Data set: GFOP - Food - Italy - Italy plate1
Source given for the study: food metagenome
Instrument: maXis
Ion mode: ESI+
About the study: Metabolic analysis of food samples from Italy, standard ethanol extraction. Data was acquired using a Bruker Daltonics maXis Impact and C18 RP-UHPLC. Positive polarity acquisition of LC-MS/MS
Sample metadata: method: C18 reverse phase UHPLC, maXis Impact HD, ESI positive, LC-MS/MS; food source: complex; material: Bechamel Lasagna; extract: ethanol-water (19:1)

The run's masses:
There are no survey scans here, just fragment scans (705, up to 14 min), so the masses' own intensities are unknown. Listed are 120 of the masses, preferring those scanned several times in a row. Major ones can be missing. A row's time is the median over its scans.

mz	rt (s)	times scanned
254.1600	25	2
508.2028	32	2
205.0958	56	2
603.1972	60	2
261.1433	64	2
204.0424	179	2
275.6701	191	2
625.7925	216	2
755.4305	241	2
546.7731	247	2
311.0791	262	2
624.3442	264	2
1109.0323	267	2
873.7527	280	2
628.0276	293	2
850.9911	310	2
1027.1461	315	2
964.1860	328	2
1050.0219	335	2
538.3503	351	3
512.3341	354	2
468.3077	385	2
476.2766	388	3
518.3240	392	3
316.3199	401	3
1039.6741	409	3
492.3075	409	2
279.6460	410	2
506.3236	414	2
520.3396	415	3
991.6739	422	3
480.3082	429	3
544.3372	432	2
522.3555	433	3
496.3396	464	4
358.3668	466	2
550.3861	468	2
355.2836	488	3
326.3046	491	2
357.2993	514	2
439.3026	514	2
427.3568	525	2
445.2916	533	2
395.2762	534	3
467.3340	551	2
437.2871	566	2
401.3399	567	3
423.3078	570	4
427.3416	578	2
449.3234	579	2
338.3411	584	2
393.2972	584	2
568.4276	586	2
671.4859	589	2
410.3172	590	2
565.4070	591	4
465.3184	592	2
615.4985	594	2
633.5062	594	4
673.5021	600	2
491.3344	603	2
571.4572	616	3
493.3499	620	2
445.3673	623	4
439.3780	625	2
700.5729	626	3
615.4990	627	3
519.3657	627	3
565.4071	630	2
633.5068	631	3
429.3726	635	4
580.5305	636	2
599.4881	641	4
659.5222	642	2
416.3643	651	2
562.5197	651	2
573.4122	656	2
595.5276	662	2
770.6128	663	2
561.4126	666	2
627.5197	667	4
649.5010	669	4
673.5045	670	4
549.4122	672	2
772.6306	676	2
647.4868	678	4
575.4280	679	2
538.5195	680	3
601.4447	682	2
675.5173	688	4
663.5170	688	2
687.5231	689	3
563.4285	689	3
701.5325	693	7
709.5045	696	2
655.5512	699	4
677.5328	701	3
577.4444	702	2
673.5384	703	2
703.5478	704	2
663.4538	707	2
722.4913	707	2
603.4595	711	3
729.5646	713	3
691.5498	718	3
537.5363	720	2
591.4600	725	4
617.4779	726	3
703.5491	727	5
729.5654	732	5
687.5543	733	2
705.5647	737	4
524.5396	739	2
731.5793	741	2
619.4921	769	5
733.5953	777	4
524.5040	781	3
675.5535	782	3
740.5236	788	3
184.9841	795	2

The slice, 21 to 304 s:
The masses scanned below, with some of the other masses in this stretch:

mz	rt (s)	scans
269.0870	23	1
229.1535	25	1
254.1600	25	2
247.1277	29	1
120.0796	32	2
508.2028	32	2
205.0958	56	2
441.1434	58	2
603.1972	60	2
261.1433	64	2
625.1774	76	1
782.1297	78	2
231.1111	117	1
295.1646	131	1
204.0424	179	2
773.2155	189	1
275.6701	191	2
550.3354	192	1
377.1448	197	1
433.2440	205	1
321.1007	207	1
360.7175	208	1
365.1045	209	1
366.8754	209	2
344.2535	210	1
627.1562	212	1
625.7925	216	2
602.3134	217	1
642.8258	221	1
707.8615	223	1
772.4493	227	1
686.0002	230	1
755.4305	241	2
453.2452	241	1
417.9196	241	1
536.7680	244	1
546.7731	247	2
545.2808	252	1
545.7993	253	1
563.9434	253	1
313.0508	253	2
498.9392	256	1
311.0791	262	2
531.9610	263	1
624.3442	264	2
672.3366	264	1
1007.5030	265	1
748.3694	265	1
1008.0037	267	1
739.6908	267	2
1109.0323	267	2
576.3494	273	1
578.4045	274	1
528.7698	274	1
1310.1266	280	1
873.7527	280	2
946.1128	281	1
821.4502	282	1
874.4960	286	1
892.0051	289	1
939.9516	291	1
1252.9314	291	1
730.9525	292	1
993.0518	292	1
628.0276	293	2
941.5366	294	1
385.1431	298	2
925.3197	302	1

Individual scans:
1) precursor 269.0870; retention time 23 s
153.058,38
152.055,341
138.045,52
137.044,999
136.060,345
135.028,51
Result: Likely Inosine, O=c1nc[nH]c2c1ncn2C1OC(CO)C(O)C1O (C10H12N4O5, [M+H]+). (p = 0.88). Likely class: Purine nucleosides.
Candidates for C10H12N4O5 [M+H]+, with the chance of each:
- Inosine, O=c1nc[nH]c2c1ncn2C1OC(CO)C(O)C1O, p=88%
- none of these, p=12%
Annotated peaks:
- 152.055: C4H10NO5+
- 137.044: C5H5N4O+ (*n1cnc2c(=O)nc[nH]c21)
- 136.060: C4H10NO4+

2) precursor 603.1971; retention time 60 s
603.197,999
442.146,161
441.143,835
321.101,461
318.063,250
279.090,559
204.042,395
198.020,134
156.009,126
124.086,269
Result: [M+H]+ of C24H34N4O12S; a weak lead is Cc1cc(C)nc(NS(=O)(=O)c2ccc(NC3OC(CO)C(OC4OC(CO)C(O)C(O)C4O)C(O)C3O)cc2)n1 or something close to it. (p = 0.63). Likely class: Benzene and substituted derivatives.
Annotated peaks:
- 603.197: C24H35N4O12S+ precursor
- 198.020: C8H8NO3S+
- 156.009: C6H6NO2S+
- 124.086: C6H10N3+

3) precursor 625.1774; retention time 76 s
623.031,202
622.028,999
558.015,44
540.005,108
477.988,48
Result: Ion formula C28H33O16+; adduct and structure open. Much of the strong signal is not assigned to this ion.

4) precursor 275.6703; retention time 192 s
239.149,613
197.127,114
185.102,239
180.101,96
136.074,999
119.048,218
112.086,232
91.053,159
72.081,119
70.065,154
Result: Low-mass fragments fit 72.081 C4H10N+, 70.065 C4H8N+. No confident formula. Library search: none.

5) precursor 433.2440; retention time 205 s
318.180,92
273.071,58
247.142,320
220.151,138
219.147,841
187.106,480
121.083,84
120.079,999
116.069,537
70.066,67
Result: [M+H]+ of C22H32N4O5; probably CC(NC(=O)C(NC(=O)C(N)Cc1ccccc1)C(C)C)C(=O)N1CCCC1C(=O)O or a near isomer. (p = 0.77). Likely class: Polypeptides.
Annotated peaks:
- 318.180: C17H24N3O3+
- 247.142: C14H19N2O2+
- 219.147: C13H19N2O+
- 187.106: C8H15N2O3+
- 120.079: C8H10N+
- 116.069: C5H10NO2+
- 70.066: C4H8N+

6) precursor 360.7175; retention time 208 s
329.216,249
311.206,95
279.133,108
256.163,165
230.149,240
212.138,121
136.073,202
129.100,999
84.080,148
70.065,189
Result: Low-mass fragments fit 84.080 C5H10N+, 70.065 C4H8N+. No confident formula. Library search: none.

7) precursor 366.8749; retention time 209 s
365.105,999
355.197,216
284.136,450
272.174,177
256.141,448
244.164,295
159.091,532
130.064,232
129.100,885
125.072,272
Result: Low-mass fragments fit 130.064 C9H8N+. No confident formula. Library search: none.

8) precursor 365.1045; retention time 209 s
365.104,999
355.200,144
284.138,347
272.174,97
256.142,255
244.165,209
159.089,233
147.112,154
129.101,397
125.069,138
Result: No confident formula. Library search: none.

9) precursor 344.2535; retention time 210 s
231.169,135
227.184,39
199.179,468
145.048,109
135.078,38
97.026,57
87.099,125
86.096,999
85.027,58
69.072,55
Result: Likely formula C17H33N3O4 ([M+H]+, ion C17H34N3O4+). (p = 0.95).
Candidates for C17H33N3O4 [M+H]+, with the chance of each:
- Ile-Ile-Val, CCC(C)C(N)C(=O)NC(C(=O)NC(C(=O)O)C(C)C)C(C)CC, p=18%
- Leu-Ile-Val, CCC(C)C(NC(=O)C(N)CC(C)C)C(=O)NC(C(=O)O)C(C)C, p=7%
- Ile-Leu-Val, CCC(C)C(N)C(=O)NC(CC(C)C)C(=O)NC(C(=O)O)C(C)C, p=7%
- Leu-Leu-Val, CC(C)CC(N)C(=O)NC(CC(C)C)C(=O)NC(C(=O)O)C(C)C, p=5%
- none of these, p=63%
Annotated peaks:
- 231.169: C11H23N2O3+
- 199.179: C11H23N2O+
- 145.048: C6H9O4+
- 86.096: C5H12N+
- 85.027: C4H5O2+

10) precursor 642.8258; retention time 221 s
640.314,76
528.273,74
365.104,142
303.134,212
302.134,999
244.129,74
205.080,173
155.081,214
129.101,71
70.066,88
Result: Low-mass fragments fit 70.066 C4H8N+. No confident formula. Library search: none.

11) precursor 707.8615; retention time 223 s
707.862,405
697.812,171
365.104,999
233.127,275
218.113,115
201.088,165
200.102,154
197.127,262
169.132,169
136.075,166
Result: No confident formula. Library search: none.

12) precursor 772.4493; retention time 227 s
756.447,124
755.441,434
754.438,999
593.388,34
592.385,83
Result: Likely formula C39H65NO14 ([M+H]+, ion C39H66NO14+).

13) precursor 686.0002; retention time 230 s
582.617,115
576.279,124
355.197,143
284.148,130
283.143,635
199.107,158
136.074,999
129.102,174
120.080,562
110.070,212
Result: Low-mass fragments fit 129.102 C6H13N2O+, 120.080 C8H10N+. No confident formula. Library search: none.

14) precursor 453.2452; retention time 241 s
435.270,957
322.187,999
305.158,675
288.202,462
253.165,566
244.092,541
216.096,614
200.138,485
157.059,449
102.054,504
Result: Low-mass fragments fit 102.054 C4H8NO2+. No confident formula. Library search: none.

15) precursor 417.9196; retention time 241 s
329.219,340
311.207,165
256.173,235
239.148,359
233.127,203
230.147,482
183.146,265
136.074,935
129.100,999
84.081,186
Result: Low-mass fragments fit 84.081 C5H10N+. No confident formula. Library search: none.

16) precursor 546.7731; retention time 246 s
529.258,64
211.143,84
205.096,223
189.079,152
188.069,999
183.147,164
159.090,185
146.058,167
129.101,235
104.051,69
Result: No confident formula. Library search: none.

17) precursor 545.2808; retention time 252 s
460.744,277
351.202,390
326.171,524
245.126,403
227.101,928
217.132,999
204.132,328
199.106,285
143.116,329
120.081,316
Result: Low-mass fragments fit 120.081 C8H10N+. No confident formula. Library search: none.

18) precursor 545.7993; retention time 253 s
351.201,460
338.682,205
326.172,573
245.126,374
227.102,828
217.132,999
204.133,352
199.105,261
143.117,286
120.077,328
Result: No confident formula. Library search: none.

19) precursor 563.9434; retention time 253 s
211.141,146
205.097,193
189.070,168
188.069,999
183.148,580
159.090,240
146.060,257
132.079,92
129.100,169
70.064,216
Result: Low-mass fragments fit 70.064 C4H8N+. No confident formula. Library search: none.

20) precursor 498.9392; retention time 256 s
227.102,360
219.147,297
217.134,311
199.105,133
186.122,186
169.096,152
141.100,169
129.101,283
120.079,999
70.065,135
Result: Low-mass fragments fit 120.079 C8H10N+, 70.065 C4H8N+. No confident formula. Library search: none.

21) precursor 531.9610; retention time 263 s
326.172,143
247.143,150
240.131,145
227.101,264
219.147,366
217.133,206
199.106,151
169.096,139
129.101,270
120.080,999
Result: Low-mass fragments fit 120.080 C8H10N+. No confident formula. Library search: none.

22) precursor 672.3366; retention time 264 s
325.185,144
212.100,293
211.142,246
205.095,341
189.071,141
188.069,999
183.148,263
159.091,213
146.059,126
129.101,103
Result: No confident formula. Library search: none.

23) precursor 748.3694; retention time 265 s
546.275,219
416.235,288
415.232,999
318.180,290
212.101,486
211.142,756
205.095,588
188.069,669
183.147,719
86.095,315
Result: [M+H]+ of C35H53N7O9S; a weak lead is CSCCC(NC(=O)C(NC(=O)C(N)C(C)O)C(C)O)C(=O)N1CCCC1C(=O)NC(CC(C)C)C(=O)NC(Cc1c[nH]c2ccccc12)C(=O)O or something close to it. (p = 0.52). Likely class: Carboxylic acids and derivatives.
Annotated peaks:
- 212.101: C9H14N3O3+
- 211.142: C11H19N2O2+
- 205.095: C11H13N2O2+
- 183.147: C10H19N2O+
- 86.095: C5H12N+

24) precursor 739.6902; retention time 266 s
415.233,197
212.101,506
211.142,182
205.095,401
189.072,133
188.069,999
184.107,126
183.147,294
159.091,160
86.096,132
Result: Low-mass fragments fit 86.096 C5H12N+. No confident formula. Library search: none.

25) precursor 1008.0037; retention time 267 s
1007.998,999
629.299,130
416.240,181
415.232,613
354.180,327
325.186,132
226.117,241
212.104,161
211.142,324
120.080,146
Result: Low-mass fragments fit 120.080 C8H10N+. No confident formula. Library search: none.

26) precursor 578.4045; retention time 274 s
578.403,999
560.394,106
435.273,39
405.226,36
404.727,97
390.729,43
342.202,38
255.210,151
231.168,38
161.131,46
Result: Tentative composition C33H56NO7+. (p = 0.54).
Candidates, with the chance of each:
- CC1CCC2(NC1)OC1CC3C4CCC5CC(OC6OC(CO)C(O)C(O)C6O)CCC5(C)C4CCC3(C)C1C2C as [M+H]+, p=23%
- Capsicastrine, CC1CCC(C(C)C2C(O)CC3C4CC=C5CC(OC6OC(CO)C(O)C(O)C6O)CCC5(C)C4CCC32C)NC1 as [M+H]+, p=13%
- Jurubin, CC(CCC1(O)OC2CC3C4CCC5CC(N)CCC5(C)C4CCC3(C)C2C1C)COC1OC(CO)C(O)C(O)C1O as [M+H-H2O]+, p=8%
- none of these, p=56%
Annotated peaks:
- 578.403: C33H56NO7+ precursor
- 560.394: C33H54NO6+ (loss of H2O)
- 435.273: C25H39O6+
- 405.226: C23H33O6+
- 255.210: C19H27+
- 161.131: C12H17+

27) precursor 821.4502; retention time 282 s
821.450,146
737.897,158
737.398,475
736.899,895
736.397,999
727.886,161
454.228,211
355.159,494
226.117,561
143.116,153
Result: No confident formula. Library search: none.

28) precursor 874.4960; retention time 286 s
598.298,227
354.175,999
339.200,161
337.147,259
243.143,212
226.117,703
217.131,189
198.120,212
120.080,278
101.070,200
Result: Low-mass fragments fit 120.080 C8H10N+, 101.070 C4H9N2O+. No confident formula. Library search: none.

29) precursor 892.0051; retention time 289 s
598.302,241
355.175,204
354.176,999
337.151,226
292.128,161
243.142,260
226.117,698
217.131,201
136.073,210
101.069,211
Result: Low-mass fragments fit 101.069 C4H9N2O+. No confident formula. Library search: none.

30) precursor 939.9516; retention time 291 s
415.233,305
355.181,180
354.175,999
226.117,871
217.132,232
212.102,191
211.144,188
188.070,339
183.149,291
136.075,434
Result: No confident formula. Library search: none.

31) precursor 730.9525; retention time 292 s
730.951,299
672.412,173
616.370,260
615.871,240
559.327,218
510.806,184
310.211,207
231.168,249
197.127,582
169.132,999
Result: No confident formula. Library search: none.

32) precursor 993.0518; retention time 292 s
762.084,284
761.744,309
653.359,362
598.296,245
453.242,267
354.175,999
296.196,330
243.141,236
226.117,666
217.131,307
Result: No confident formula. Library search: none.

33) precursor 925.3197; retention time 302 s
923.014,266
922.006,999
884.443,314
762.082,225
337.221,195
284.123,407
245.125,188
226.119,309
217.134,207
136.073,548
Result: No confident formula. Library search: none.

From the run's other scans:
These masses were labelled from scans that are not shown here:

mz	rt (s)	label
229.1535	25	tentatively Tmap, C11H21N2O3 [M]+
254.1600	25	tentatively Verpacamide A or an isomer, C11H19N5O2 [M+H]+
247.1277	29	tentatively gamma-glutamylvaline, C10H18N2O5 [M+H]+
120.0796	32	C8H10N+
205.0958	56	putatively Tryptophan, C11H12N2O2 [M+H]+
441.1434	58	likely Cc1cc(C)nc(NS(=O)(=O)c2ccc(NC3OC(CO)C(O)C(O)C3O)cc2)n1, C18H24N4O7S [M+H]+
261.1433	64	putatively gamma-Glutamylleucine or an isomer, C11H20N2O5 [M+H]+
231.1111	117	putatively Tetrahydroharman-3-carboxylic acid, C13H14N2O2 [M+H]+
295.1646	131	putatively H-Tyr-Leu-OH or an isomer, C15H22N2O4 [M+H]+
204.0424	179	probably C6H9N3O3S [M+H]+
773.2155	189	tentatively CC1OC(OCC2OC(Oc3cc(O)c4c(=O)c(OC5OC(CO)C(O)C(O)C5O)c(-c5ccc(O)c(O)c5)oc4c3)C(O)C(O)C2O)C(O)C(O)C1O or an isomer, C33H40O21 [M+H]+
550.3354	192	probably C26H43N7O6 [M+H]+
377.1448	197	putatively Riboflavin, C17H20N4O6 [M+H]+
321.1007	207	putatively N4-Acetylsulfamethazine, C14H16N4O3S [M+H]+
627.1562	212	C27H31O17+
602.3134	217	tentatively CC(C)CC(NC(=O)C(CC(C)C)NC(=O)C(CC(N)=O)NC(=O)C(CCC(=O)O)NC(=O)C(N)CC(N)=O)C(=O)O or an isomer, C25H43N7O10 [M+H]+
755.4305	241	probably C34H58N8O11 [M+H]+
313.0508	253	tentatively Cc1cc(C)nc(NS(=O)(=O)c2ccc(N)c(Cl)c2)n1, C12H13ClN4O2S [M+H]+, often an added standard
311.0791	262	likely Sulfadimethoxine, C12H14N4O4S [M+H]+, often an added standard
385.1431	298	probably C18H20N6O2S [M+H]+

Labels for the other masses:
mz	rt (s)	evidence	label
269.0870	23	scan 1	likely Inosine, C10H12N4O5 [M+H]+
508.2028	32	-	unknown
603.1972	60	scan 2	tentatively Cc1cc(C)nc(NS(=O)(=O)c2ccc(NC3OC(CO)C(OC4OC(CO)C(O)C(O)C4O)C(O)C3O)cc2)n1 or an isomer, C24H34N4O12S [M+H]+
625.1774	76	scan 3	probably C28H33O16+ (the spectrum may be mixed)
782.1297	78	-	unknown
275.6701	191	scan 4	unknown
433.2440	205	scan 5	likely CC(NC(=O)C(NC(=O)C(N)Cc1ccccc1)C(C)C)C(=O)N1CCCC1C(=O)O or an isomer, C22H32N4O5 [M+H]+
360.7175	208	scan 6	unknown
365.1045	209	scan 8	unknown
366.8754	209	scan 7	unknown
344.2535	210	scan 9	probably C17H33N3O4 [M+H]+
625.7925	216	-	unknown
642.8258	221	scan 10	unknown
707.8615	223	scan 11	unknown
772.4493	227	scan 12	probably C39H65NO14 [M+H]+
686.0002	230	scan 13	unknown
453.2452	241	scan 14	unknown
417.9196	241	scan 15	unknown
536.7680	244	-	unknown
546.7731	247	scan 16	unknown
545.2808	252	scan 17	unknown
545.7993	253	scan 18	unknown
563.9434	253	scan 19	unknown
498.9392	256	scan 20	unknown
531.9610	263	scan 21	unknown
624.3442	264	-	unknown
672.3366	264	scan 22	unknown
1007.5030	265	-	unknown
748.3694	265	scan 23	tentatively CSCCC(NC(=O)C(NC(=O)C(N)C(C)O)C(C)O)C(=O)N1CCCC1C(=O)NC(CC(C)C)C(=O)NC(Cc1c[nH]c2ccccc12)C(=O)O or an isomer, C35H53N7O9S [M+H]+
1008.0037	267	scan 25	unknown
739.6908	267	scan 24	unknown
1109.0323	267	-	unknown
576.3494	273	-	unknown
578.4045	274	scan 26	tentatively C33H56NO7+
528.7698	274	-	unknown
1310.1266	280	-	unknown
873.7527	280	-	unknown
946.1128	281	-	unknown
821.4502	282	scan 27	unknown
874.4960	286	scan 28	unknown
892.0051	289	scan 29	unknown
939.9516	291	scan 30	unknown
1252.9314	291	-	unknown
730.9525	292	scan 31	unknown
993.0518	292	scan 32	unknown
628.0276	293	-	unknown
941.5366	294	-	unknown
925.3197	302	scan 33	unknown